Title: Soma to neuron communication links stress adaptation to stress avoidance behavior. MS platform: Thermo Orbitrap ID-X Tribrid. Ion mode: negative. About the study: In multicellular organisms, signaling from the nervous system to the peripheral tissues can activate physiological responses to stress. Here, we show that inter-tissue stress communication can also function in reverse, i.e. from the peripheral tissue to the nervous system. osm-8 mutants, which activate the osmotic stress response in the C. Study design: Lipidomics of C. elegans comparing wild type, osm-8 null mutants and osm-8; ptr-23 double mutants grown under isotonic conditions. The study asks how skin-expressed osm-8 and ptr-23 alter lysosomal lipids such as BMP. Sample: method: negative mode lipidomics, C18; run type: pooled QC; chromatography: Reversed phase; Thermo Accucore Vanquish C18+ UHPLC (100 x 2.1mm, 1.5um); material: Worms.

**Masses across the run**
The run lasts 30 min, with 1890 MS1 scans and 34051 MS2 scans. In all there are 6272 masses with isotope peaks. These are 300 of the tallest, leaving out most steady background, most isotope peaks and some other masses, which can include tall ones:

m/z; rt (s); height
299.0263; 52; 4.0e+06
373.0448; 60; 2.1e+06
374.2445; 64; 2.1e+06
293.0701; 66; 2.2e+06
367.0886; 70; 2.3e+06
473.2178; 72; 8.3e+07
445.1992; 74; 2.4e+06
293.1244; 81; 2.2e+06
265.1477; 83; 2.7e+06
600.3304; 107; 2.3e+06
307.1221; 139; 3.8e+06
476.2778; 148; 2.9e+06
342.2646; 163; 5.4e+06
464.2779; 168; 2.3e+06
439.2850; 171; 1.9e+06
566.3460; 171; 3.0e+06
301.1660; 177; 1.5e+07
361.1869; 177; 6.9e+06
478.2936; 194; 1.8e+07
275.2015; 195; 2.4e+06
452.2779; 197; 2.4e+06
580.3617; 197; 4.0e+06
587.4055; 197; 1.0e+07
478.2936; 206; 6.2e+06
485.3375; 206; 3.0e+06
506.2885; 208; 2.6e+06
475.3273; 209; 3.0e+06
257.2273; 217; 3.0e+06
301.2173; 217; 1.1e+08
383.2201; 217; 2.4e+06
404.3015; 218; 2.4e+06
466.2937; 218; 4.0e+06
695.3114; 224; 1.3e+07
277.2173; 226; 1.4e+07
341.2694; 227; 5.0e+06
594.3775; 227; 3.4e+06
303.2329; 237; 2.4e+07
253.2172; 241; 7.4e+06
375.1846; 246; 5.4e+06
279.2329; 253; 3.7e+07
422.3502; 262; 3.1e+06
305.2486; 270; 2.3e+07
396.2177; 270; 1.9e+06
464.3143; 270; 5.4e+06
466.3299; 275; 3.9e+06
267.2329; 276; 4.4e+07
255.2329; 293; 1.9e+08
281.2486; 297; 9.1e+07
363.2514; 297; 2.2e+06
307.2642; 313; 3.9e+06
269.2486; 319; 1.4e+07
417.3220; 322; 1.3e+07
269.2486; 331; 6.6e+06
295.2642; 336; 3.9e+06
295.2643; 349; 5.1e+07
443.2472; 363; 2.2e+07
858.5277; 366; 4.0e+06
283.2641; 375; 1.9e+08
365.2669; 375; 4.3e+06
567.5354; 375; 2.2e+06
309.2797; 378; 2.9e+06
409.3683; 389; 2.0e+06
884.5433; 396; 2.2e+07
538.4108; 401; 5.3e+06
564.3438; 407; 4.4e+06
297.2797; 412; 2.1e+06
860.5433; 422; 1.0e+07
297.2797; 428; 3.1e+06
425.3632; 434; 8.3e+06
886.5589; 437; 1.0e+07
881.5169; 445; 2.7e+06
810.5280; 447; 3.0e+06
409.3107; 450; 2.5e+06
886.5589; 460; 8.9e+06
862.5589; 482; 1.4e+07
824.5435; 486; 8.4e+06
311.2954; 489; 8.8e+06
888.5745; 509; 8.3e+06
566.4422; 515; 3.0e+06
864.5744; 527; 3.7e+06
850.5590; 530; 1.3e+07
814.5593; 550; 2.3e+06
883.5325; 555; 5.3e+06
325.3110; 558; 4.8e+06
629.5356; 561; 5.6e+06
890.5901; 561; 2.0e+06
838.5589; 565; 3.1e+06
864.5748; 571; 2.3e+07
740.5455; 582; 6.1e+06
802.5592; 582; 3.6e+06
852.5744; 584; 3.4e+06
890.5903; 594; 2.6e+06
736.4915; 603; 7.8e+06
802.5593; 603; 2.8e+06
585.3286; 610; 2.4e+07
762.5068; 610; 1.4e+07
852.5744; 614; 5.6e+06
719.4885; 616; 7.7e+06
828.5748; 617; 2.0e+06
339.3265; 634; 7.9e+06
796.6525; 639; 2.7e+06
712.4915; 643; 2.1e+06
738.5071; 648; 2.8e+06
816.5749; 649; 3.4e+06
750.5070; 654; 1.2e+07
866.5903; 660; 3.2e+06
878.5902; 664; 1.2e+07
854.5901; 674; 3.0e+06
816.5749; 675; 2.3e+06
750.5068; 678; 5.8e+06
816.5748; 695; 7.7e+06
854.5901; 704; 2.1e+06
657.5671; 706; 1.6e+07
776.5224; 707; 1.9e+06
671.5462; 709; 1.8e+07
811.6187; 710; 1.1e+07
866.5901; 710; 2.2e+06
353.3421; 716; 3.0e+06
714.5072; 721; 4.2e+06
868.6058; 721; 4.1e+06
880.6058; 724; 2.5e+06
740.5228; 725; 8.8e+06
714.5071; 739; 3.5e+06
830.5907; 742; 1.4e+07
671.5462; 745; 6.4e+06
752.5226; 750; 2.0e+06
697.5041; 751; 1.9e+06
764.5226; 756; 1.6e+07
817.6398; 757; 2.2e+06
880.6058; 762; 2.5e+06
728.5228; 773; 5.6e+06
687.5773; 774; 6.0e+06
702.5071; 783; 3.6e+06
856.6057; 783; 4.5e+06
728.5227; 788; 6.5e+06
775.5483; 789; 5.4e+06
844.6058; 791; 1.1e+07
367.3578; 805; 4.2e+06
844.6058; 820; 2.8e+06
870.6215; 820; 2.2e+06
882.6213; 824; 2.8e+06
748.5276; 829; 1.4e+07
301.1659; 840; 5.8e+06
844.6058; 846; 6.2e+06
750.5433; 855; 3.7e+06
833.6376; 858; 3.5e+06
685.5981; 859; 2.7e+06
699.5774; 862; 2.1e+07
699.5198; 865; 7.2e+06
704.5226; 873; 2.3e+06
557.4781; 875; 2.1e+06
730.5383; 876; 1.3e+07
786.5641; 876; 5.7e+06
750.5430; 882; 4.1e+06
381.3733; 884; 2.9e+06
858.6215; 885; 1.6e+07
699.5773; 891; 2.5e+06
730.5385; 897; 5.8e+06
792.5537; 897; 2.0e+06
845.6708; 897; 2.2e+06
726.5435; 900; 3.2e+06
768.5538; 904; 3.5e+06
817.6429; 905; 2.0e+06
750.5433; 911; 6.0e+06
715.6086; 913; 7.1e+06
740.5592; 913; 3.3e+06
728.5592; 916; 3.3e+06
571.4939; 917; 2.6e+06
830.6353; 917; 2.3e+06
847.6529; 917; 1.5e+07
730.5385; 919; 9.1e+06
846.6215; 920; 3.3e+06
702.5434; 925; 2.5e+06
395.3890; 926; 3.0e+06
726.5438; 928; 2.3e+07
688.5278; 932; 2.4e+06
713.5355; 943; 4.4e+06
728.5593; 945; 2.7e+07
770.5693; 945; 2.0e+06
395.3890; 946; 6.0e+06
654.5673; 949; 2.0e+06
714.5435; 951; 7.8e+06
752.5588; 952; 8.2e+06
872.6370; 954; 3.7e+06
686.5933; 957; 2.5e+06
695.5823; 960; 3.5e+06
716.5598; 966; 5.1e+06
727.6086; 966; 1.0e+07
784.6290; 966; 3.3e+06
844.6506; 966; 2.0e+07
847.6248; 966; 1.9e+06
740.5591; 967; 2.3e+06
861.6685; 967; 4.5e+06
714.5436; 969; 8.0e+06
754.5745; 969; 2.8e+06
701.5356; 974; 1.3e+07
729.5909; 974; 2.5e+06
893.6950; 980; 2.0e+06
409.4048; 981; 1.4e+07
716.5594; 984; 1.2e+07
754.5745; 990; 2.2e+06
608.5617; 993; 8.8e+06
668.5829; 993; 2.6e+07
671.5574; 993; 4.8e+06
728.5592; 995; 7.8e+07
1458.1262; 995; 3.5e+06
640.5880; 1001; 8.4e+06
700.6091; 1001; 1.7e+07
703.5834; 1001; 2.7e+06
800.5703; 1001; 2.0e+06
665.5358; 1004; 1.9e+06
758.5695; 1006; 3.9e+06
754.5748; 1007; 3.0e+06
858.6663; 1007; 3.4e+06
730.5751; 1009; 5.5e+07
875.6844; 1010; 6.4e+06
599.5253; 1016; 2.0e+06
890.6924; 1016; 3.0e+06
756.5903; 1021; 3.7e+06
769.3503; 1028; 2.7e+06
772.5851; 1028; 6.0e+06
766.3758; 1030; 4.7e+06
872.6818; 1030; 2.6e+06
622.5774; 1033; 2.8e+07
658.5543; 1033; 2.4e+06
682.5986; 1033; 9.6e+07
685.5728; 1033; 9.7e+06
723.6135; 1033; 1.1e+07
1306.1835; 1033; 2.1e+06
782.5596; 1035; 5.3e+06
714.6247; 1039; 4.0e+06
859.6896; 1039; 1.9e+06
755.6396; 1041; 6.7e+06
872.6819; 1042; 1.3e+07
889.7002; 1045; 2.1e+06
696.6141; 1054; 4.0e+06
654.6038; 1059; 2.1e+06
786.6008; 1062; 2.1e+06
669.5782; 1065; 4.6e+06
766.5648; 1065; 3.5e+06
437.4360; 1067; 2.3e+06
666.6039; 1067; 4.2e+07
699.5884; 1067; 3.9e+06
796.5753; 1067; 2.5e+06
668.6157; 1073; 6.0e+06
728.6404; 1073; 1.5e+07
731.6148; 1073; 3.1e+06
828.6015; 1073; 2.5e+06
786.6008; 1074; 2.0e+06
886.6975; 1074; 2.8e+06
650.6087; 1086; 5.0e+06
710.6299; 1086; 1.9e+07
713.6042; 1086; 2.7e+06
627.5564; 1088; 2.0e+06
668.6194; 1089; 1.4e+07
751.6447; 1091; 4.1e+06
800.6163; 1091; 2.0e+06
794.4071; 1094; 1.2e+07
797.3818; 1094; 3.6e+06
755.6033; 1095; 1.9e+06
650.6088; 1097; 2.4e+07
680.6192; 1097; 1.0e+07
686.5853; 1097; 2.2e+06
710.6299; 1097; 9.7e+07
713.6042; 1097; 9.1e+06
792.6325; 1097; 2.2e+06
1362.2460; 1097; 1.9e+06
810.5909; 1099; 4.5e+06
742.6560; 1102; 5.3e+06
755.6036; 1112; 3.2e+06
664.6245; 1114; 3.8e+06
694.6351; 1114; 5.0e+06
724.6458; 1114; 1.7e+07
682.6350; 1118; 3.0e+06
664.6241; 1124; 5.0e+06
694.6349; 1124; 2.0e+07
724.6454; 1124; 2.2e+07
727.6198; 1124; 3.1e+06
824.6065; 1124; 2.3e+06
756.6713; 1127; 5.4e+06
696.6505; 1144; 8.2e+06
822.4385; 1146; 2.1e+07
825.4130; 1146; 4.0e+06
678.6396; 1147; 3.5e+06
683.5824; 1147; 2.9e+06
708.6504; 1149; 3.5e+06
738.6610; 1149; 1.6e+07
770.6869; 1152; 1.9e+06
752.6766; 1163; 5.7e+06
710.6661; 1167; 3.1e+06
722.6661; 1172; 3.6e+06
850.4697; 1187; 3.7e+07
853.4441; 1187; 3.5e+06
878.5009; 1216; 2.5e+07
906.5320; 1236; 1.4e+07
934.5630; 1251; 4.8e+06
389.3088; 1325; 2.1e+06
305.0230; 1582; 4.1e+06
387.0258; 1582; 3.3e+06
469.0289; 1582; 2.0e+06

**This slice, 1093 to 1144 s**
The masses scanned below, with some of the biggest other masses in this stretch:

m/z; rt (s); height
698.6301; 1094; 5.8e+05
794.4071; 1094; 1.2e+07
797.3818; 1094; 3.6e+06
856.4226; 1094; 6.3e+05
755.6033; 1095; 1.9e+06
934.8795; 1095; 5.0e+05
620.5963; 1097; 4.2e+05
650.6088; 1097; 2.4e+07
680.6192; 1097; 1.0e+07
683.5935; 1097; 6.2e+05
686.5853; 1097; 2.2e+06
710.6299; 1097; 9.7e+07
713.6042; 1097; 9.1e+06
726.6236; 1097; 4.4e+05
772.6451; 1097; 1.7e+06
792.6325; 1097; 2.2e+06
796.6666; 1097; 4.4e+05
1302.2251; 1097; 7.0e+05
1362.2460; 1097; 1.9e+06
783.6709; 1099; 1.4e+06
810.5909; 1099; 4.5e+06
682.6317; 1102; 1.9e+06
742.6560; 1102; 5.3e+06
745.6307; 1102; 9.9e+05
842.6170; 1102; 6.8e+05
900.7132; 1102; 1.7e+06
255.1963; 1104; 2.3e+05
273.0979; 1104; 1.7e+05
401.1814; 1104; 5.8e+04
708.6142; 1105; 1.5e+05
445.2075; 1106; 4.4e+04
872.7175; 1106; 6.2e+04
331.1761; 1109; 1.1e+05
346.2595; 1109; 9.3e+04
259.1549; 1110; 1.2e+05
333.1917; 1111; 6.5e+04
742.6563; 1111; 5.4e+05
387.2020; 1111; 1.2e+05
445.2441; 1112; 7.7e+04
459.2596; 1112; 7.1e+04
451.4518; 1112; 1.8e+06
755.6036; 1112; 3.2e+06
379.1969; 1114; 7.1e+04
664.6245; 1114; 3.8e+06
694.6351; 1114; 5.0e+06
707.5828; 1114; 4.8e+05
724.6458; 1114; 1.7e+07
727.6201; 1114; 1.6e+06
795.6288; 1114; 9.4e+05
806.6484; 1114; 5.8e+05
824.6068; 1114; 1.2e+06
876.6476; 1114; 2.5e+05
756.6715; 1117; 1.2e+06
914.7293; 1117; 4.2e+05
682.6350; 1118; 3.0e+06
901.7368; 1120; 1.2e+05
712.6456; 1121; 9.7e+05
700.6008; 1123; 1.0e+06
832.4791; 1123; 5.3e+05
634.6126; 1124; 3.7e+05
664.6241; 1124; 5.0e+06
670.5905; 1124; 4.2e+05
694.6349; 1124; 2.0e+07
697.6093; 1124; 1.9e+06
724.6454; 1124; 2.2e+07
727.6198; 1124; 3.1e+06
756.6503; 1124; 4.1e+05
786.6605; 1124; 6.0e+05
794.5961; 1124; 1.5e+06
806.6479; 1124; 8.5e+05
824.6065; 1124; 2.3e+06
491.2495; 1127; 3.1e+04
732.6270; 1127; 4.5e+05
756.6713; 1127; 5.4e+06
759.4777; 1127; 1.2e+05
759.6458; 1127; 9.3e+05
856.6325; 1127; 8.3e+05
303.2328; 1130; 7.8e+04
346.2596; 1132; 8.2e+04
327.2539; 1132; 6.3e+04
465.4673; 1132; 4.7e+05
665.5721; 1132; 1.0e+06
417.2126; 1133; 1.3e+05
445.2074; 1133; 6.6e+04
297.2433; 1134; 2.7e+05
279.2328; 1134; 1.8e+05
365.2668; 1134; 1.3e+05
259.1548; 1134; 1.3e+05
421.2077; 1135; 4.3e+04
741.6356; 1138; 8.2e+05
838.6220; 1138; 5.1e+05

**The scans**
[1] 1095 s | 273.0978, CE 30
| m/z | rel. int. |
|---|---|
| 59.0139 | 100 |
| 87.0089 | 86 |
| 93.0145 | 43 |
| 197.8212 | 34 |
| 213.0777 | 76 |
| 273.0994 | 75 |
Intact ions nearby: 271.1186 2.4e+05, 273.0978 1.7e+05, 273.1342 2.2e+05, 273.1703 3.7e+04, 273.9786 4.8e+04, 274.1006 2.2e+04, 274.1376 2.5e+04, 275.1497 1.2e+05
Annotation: Composition C12H17O7-; not identified further. (p = 0.98).
Fragment ions: 273.0994 C12H17O7- (precursor); 213.0777 C10H13O5-; 87.0089 C3H3O3-; 59.0139 C2H3O2-

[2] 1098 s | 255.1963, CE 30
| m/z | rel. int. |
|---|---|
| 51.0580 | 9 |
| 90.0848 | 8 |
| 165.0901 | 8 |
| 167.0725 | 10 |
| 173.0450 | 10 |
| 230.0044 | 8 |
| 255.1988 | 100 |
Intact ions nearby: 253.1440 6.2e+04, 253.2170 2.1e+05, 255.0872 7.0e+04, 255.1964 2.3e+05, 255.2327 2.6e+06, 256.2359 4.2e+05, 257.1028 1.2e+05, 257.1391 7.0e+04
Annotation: Ion formula probably C15H27O3-. The spectrum may be mixed.

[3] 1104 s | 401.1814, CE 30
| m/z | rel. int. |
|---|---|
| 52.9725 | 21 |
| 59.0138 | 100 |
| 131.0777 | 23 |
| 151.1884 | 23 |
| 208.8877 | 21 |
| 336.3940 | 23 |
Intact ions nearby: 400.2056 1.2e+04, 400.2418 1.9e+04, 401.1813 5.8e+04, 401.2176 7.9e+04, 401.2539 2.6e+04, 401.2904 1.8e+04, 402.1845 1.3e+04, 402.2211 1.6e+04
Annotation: Ion formula probably C19H29O9-. This scan alone may not settle the call. Some main peaks are unassigned, so the spectrum may be mixed. The spectrum may be mixed.

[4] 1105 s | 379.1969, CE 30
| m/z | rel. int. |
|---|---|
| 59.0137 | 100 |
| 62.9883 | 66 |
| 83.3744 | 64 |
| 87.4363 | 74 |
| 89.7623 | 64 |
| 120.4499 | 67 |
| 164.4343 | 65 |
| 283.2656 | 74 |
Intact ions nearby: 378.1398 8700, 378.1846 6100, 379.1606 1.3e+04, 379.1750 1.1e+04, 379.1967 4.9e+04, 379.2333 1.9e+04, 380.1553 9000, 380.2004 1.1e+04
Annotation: Ion formula probably C17H31O9-. This ion alone may not settle the call. Some main peaks are unassigned, so the spectrum may be mixed.

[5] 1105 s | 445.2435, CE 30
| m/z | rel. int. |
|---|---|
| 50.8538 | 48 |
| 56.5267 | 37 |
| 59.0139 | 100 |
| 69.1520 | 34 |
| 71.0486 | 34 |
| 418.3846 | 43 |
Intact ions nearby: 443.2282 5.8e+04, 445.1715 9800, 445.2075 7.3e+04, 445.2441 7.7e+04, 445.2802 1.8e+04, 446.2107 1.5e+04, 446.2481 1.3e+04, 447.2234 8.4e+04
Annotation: Ion formula probably C22H37O9-. This scan alone may not settle the call. Some main peaks are unassigned, so the spectrum may be mixed. The spectrum may be mixed.

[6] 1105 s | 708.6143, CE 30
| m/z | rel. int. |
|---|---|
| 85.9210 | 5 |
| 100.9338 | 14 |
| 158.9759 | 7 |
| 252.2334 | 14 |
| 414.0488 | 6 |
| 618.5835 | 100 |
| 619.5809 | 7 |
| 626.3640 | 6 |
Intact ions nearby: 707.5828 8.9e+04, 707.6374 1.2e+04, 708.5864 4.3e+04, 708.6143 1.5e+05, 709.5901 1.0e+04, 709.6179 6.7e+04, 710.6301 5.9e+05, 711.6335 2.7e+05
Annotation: Formula candidates: C43H82NO6- 0.64. If C43H82NO6-: assigned ions: 618.5835 C40H76NO3-, 252.2334 C16H30NO-.

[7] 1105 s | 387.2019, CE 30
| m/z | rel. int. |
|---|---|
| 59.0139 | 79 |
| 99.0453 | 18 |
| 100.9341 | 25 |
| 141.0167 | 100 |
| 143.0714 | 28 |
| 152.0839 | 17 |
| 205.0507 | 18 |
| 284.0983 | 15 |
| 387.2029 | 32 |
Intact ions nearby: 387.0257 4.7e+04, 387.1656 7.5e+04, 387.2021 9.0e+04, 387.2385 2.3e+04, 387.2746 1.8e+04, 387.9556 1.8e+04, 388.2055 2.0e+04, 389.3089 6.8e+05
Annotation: Ion formula probably C19H31O8-. This scan alone may not settle the call. (p = 0.83) The spectrum may be mixed.
Fragment ions: 387.2029 C19H31O8- (precursor); 205.0507 C11H9O4-; 152.0839 C9H12O2-•; 143.0714 C7H11O3-; 99.0453 C5H7O2-; 59.0139 C2H3O2-

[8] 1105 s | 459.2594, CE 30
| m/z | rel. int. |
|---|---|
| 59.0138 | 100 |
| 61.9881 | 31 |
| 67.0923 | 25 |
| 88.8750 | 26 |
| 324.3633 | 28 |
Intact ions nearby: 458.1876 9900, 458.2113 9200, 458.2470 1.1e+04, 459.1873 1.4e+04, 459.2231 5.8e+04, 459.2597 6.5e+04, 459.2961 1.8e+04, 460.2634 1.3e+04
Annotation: Ion formula probably C23H39O9-. This scan alone may not settle the call. The spectrum may be mixed.

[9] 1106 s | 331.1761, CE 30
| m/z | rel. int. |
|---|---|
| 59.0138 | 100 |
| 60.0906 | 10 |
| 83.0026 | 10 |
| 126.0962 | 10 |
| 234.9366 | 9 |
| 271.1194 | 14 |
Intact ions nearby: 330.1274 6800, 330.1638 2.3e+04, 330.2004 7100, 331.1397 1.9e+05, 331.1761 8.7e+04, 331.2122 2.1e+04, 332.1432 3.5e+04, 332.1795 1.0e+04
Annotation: Composition C16H27O7-; not identified further. This scan alone may not settle the call. (p = 0.96) The spectrum may be mixed.
Fragment ions: 271.1194 C13H19O6-; 59.0138 C2H3O2-

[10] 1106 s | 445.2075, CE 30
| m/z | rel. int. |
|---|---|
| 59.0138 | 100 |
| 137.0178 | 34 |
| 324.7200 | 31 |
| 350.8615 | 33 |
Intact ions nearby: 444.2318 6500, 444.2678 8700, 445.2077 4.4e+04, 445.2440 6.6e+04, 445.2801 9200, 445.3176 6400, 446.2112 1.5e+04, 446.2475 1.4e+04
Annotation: Ion formula probably C21H33O10-. This scan alone may not settle the call. (p = 0.88) The spectrum may be mixed.
Fragment ions: 59.0138 C2H3O2-

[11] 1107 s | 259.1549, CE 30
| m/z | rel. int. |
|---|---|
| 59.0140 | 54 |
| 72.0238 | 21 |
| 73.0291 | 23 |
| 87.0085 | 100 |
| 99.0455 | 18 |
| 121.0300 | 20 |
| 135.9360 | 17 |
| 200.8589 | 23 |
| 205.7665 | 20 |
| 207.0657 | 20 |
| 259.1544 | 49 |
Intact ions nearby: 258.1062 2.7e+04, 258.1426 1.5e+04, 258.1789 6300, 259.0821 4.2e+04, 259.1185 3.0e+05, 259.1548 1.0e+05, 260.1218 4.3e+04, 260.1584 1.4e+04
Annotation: Ion formula probably C13H23O5-. (p = 0.87) The spectrum may be mixed.
Fragment ions: 259.1544 C13H23O5- (precursor); 121.0300 C7H5O2-; 99.0455 C5H7O2-; 87.0085 C3H3O3-; 73.0291 C3H5O2-; 59.0140 C2H3O2-

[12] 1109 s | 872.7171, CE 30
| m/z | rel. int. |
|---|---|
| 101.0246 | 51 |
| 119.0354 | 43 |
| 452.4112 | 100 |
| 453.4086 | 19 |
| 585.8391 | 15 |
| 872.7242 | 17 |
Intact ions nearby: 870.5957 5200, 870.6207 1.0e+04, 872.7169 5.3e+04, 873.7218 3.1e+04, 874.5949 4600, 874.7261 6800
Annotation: No confident match or formula.

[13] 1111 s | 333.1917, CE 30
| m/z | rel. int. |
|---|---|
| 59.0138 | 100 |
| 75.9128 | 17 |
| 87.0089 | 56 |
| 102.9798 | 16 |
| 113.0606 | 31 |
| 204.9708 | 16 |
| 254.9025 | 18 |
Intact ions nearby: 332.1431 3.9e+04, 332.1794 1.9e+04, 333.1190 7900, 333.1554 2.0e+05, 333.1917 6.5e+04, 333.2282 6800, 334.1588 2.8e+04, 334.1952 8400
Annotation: Ion formula probably C16H29O7-. This scan alone may not settle the call. (p = 0.71) The spectrum may be mixed.
Fragment ions: 113.0606 C6H9O2-; 87.0089 C3H3O3-; 59.0138 C2H3O2-

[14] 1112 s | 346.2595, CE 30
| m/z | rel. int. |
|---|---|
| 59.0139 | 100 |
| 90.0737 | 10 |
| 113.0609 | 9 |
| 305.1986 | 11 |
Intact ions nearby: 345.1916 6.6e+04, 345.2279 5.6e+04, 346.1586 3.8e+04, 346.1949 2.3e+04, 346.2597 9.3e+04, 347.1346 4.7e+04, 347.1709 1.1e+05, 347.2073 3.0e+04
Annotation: Composition C18H36NO5-; not identified further. (p = 0.96).
Fragment ions: 113.0609 C6H9O2-; 59.0139 C2H3O2-

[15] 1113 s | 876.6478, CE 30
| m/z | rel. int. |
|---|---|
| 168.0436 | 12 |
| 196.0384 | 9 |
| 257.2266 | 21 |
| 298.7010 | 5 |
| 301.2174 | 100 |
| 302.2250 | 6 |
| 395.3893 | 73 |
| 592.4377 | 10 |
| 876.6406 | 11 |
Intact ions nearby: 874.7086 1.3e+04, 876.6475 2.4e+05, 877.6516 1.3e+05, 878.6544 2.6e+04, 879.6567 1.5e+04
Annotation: [M-H]- of PE 20:5_26:0, C51H92NO8P (rule-based lipid annotation).
Fragment ions: 876.6406 C51H91NO8P- (precursor); 395.3893 C26H51O2-; 301.2174 C20H29O2-; 257.2266 C19H29-; 196.0384 C5H11NO5P-; 168.0436 C4H11NO4P-

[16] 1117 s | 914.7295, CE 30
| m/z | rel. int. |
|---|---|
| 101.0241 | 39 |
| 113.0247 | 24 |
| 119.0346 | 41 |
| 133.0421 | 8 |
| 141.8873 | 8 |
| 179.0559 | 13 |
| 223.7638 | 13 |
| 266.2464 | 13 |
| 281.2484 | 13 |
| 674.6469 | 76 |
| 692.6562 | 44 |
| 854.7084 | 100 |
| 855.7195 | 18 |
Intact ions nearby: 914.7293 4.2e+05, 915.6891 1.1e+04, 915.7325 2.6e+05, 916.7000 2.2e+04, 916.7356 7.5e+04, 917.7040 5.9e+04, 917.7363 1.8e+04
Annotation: C52H100NO11-; most likely C50H97NO9 as [M+CH3COO]-. No structure assigned. (p = 0.98). Class: Sphingolipids.
Fragment ions: 854.7084 C50H96NO9-; 692.6562 C44H86NO4-; 674.6469 C44H84NO3-; 281.2484 C18H33O2-; 179.0559 C6H11O6-; 119.0346 C4H7O4-; 113.0247 C5H5O3-; 101.0241 C4H5O3-

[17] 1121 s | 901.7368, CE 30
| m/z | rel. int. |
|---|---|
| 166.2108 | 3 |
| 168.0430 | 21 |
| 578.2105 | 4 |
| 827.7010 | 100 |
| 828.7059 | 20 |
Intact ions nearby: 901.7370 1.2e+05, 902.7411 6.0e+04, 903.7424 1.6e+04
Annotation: [M+CH3COO]- of SM 44:1;O2, C49H99N2O6P. (p = 0.98).
Fragment ions: 827.7010 C48H96N2O6P-; 168.0430 C4H11NO4P-

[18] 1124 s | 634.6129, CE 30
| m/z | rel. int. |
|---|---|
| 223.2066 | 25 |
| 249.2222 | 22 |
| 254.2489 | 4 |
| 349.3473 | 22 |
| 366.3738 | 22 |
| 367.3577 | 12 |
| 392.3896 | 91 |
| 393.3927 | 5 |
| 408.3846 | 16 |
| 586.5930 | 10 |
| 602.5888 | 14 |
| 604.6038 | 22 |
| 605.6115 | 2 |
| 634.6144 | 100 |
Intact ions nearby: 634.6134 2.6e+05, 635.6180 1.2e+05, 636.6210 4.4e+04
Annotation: Composition C41H80NO3-; not identified further. (p = 0.99). Class: Sphingolipids.
Fragment ions: 634.6144 C41H80NO3- (precursor); 604.6038 C40H78NO2-; 602.5888 C40H76NO2-; 586.5930 C40H76NO-; 408.3846 C26H50NO2-; 392.3896 C26H50NO-; 367.3577 C24H47O2-; 366.3738 C24H48NO-; 349.3473 C24H45O-; 254.2489 C16H32NO-; 249.2222 C17H29O-; 223.2066 C15H27O-

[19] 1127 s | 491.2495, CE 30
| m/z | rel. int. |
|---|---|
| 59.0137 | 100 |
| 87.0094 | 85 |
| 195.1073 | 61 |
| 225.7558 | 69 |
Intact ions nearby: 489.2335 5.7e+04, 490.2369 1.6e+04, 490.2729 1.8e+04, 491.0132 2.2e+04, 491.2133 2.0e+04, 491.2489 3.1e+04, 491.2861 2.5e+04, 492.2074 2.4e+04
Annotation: Composition C23H39O11-; not identified further. This ion alone may not settle the call. (p = 0.91).
Fragment ions: 87.0094 C3H3O3-; 59.0137 C2H3O2-

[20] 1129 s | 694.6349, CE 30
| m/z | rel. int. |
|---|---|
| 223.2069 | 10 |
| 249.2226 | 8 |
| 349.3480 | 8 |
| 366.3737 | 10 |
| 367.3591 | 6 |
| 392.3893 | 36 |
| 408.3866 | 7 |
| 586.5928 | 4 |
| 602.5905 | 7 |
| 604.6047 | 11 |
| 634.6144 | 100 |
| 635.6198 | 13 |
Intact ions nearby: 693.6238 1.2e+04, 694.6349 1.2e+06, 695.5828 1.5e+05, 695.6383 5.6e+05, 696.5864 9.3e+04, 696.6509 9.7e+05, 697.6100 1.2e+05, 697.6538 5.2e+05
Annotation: Tentative: Cer 41:1;O2 (C41H81NO3, [M+CH3COO]-). Compound class: ceramide.
Fragment ions: 634.6144 C41H80NO3-; 604.6047 C40H78NO2-; 586.5928 C40H76NO-; 392.3893 C26H50NO-; 366.3737 C24H48NO-; 249.2226 C17H29O-; 223.2069 C15H27O-

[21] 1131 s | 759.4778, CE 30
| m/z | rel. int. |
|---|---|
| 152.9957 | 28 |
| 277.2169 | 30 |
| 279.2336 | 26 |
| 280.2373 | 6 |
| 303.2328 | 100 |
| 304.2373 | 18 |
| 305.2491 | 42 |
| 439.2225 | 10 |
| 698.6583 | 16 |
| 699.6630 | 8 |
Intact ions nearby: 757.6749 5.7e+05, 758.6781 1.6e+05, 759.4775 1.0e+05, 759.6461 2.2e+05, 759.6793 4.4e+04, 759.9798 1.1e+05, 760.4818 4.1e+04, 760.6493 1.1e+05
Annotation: Not annotated. The spectrum may be mixed.

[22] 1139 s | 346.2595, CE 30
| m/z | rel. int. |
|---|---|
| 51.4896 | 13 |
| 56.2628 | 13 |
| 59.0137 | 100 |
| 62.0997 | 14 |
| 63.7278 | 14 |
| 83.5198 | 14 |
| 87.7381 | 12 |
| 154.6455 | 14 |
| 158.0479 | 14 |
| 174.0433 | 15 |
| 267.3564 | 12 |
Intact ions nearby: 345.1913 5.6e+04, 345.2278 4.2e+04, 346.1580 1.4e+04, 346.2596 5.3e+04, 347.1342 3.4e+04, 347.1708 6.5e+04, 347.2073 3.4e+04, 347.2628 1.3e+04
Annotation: Composition C18H36NO5-; not identified further. Some main peaks are unassigned, so the spectrum may be mixed.

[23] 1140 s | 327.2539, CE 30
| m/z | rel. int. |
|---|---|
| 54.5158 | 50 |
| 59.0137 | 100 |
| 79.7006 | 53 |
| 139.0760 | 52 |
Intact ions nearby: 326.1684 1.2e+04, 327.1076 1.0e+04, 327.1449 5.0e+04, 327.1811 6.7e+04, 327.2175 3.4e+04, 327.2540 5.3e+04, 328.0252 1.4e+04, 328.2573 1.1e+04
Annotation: Composition C19H35O4-; not identified further. This scan alone may not settle the call. (p = 0.93) The spectrum may be mixed.
Fragment ions: 139.0760 C8H11O2-; 59.0137 C2H3O2-

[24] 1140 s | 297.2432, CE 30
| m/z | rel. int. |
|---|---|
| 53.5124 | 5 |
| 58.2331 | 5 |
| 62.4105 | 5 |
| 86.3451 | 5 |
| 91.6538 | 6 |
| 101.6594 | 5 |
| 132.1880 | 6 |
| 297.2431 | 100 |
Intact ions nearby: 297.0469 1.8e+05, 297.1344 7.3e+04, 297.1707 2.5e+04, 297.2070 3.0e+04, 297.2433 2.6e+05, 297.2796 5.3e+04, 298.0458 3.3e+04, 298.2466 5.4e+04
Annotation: Ion formula probably C18H33O3-. This scan alone may not settle the call. The spectrum may be mixed.

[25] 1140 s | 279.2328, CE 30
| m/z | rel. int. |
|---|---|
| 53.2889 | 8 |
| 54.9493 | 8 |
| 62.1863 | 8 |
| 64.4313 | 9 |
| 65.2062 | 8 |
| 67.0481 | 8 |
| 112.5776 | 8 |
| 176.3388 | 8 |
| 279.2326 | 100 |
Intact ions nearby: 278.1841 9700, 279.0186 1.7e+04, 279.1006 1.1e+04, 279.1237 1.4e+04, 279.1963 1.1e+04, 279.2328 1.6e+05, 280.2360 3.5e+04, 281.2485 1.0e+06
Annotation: Composition C18H31O2-; not identified further. May be an in-source fragment.

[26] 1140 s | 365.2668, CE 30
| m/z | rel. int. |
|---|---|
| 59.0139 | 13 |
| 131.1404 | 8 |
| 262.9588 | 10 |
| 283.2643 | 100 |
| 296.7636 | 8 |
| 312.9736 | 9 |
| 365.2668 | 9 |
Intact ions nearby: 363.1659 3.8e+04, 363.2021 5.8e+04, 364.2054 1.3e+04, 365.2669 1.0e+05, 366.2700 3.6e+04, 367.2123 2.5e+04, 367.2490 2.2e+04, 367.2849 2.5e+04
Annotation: Ion formula probably C20H38NaO4-. This ion alone may not settle the call. (p = 0.81).
Fragment ions: 365.2668 C20H38NaO4- (precursor); 283.2643 C18H35O2-; 59.0139 C2H3O2-

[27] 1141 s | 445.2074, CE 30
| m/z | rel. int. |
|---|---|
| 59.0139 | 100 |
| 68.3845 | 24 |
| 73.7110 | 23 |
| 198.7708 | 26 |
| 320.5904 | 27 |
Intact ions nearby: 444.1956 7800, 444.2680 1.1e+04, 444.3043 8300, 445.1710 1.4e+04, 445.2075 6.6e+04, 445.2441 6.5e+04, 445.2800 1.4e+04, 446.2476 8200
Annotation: Ion formula probably C21H33O10-. This ion alone may not settle the call. Some main peaks are unassigned, so the spectrum may be mixed. The spectrum may be mixed.

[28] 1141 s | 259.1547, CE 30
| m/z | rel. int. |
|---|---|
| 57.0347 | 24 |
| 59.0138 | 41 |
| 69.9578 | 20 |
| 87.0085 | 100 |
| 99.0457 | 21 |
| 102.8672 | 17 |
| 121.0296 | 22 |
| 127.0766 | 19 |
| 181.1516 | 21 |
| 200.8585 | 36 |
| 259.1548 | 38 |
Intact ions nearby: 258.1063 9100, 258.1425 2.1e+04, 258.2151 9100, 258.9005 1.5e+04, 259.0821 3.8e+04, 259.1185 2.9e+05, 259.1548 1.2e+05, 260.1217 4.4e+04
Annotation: Ion formula probably C13H23O5-. (p = 0.86) The spectrum may be mixed.
Ranked candidates for C13H24O5 [M-H]-: CCCCCC(C)OC(=O)CC(C)(O)CC(=O)O, p=8%; 3,7-dihydroxy-4,4,6,8-tetramethyl-5-oxononanoic acid, CC(C)C(O)C(C)C(=O)C(C)(C)C(O)CC(=O)O, p=3%; other, p=89%
Fragment ions: 259.1548 C13H23O5- (precursor); 127.0766 C7H11O2-; 121.0296 C7H5O2-; 99.0457 C5H7O2-; 87.0085 C3H3O3-; 59.0138 C2H3O2-; 57.0347 C3H5O-

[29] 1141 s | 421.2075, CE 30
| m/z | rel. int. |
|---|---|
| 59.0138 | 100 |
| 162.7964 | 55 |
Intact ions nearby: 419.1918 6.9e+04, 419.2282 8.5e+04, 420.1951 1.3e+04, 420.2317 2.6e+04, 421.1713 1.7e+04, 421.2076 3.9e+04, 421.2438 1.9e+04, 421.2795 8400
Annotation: Composition C19H33O10-; not identified further. This ion alone may not settle the call. (p = 0.93) The spectrum may be mixed.
Fragment ions: 59.0138 C2H3O2-

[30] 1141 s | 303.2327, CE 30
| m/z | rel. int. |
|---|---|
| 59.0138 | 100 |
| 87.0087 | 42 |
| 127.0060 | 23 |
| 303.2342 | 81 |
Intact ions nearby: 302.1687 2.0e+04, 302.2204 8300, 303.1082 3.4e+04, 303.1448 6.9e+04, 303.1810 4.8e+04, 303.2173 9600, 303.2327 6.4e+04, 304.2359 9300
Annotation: Ion formula probably C20H31O2-. This scan alone may not settle the call. (p = 0.88) The spectrum may be mixed.
Fragment ions: 303.2342 C20H31O2- (precursor); 59.0138 C2H3O2-

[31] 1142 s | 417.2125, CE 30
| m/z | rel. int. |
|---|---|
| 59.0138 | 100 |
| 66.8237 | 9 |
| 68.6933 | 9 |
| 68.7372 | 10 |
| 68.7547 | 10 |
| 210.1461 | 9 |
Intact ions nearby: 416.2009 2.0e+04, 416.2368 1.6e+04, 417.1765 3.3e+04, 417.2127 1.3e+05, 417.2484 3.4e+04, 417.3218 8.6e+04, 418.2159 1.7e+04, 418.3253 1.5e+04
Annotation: Composition C20H33O9-; not identified further. This scan alone may not settle the call. (p = 0.95) The spectrum may be mixed.
Fragment ions: 59.0138 C2H3O2-

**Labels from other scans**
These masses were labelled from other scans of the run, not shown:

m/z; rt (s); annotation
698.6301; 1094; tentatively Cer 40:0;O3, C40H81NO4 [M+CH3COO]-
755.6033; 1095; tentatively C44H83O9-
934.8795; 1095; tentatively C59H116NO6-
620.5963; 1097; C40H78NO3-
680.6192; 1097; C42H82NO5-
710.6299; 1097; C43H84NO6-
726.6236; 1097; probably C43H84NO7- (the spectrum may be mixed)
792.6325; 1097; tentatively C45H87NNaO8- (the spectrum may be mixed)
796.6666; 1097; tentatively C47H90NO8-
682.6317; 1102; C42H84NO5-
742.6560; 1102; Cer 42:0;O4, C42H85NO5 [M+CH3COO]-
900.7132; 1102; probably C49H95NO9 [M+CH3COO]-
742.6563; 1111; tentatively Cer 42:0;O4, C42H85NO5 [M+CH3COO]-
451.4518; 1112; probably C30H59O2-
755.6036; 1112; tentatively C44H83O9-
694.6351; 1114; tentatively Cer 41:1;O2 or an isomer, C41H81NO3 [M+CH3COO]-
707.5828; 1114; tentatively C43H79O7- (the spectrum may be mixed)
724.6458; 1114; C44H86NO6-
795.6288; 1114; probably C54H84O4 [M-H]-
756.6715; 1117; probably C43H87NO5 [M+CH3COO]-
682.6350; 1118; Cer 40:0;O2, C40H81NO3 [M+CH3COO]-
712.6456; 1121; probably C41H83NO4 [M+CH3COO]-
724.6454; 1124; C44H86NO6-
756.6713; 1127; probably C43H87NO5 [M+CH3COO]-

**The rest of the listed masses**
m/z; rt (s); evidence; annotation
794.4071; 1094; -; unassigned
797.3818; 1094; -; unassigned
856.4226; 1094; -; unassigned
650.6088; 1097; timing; probably [M-H]- of the molecule that gives 710.6299 (C41H81NO4)
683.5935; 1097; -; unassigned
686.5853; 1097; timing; probably [M+Cl]- of the molecule that gives 710.6299 (C41H81NO4)
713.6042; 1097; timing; probably [M+NO3]- of the molecule that gives 710.6299 (C41H81NO4)
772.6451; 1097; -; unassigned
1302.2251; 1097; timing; probably [2M-H]- of the molecule that gives 710.6299 (C41H81NO4)
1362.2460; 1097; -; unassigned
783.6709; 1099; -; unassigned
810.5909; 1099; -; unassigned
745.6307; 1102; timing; probably [M+NO3]- of the molecule that gives 742.6560 (Cer 42:0;O4)
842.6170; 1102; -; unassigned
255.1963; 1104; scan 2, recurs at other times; tentatively C15H27O3- (the spectrum may be mixed) (perhaps background, or a peak's tail)
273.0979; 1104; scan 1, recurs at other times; C12H17O7- (perhaps background, or a peak's tail)
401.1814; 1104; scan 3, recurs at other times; tentatively C19H29O9- (the spectrum may be mixed) (perhaps background, or a peak's tail)
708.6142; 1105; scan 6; unassigned
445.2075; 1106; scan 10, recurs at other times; tentatively C21H33O10- (the spectrum may be mixed) (perhaps background, or a peak's tail)
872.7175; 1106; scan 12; unassigned
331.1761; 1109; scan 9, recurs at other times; probably C16H27O7- (the spectrum may be mixed) (perhaps background, or a peak's tail)
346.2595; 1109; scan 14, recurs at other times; C18H36NO5- (perhaps background, or a peak's tail)
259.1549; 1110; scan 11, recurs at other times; tentatively C13H23O5- (the spectrum may be mixed) (perhaps background, or a peak's tail)
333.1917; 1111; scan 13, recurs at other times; tentatively C16H29O7- (the spectrum may be mixed) (perhaps background, or a peak's tail)
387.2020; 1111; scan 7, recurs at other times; tentatively C19H31O8- (the spectrum may be mixed) (perhaps background, or a peak's tail)
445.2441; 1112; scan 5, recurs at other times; tentatively C22H37O9- (the spectrum may be mixed) (perhaps background, or a peak's tail)
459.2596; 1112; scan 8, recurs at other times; tentatively C23H39O9- (the spectrum may be mixed) (perhaps background, or a peak's tail)
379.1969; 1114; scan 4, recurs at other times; tentatively C17H31O9- (the spectrum may be mixed) (perhaps background, or a peak's tail)
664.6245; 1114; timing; probably [M-H]- of the molecule that gives 724.6458 (C42H83NO4)
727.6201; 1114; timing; probably [M+NO3]- of the molecule that gives 724.6458 (C42H83NO4)
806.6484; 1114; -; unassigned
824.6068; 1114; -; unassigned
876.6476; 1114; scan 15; PE 20:5_26:0, C51H92NO8P [M-H]-
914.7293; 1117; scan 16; probably C50H97NO9 [M+CH3COO]-
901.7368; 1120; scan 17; SM 44:1;O2, C49H99N2O6P [M+CH3COO]-
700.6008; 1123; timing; probably [M+Cl]- of the molecule that gives 724.6454 (C42H83NO4)
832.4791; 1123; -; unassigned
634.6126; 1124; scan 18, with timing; probably [M-H]- of the molecule that gives 694.6349 (tentatively Cer 41:1;O2 or an isomer)
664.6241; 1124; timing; probably [M-H]- of the molecule that gives 724.6454 (C42H83NO4)
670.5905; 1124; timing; probably [M+Cl]- of the molecule that gives 694.6349 (tentatively Cer 41:1;O2 or an isomer)
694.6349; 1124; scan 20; tentatively Cer 41:1;O2 or an isomer, C41H81NO3 [M+CH3COO]-
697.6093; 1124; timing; probably [M+NO3]- of the molecule that gives 694.6349 (tentatively Cer 41:1;O2 or an isomer)
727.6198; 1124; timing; probably [M+NO3]- of the molecule that gives 724.6454 (C42H83NO4)
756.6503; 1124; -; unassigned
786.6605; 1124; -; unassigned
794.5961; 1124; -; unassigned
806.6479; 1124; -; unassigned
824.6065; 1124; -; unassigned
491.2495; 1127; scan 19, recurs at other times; probably C23H39O11- (perhaps background, or a peak's tail)
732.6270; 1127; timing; probably [M+Cl]- of the molecule that gives 756.6713 (C43H87NO5)
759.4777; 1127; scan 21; unassigned
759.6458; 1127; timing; probably [M+NO3]- of the molecule that gives 756.6713 (C43H87NO5)
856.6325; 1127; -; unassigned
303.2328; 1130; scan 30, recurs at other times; tentatively C20H31O2- (the spectrum may be mixed) (perhaps background, or a peak's tail)
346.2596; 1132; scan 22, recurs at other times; probably C18H36NO5- (the spectrum may be mixed) (perhaps background, or a peak's tail)
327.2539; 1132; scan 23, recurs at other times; probably C19H35O4- (the spectrum may be mixed) (perhaps background, or a peak's tail)
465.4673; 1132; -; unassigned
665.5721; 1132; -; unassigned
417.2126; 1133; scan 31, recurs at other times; probably C20H33O9- (the spectrum may be mixed) (perhaps background, or a peak's tail)
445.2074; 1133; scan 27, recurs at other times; tentatively C21H33O10- (the spectrum may be mixed) (perhaps background, or a peak's tail)
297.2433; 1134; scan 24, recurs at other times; tentatively C18H33O3- (the spectrum may be mixed) (perhaps background, or a peak's tail)
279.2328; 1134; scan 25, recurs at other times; probably C18H31O2- (perhaps background, or a peak's tail)
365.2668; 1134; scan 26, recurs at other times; tentatively C20H38NaO4- (perhaps background, or a peak's tail)
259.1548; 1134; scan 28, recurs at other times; tentatively C13H23O5- (the spectrum may be mixed) (perhaps background, or a peak's tail)
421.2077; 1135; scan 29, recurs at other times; probably C19H33O10- (the spectrum may be mixed) (perhaps background, or a peak's tail)
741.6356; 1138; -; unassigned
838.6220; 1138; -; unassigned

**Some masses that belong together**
- At 1097 s, 5 masses probably come from one molecule, C41H81NO4: 710.6299 [M+CH3COO]-, 650.6088 [M-H]-, 686.5853 [M+Cl]-, 713.6042 [M+NO3]- and 1302.2251 [2M-H]-.
- At 1102 s, 2 masses probably come from one molecule, Cer 42:0;O4 (C42H85NO5): 742.6560 [M+CH3COO]- and 745.6307 [M+NO3]-.
- At 1114 s, 3 masses probably come from one molecule, C42H83NO4: 724.6458 [M+CH3COO]-, 664.6245 [M-H]- and 727.6201 [M+NO3]-.
- At 1124 s, 4 masses probably come from one molecule, tentatively Cer 41:1;O2 or an isomer (C41H81NO3): 694.6349 [M+CH3COO]-, 634.6126 [M-H]-, 670.5905 [M+Cl]- and 697.6093 [M+NO3]-.
- At 1124 s, 4 masses probably come from one molecule, C42H83NO4: 724.6454 [M+CH3COO]-, 664.6241 [M-H]-, 700.6008 [M+Cl]- and 727.6198 [M+NO3]-.
- At 1127 s, 3 masses probably come from one molecule, C43H87NO5: 756.6713 [M+CH3COO]-, 732.6270 [M+Cl]- and 759.6458 [M+NO3]-.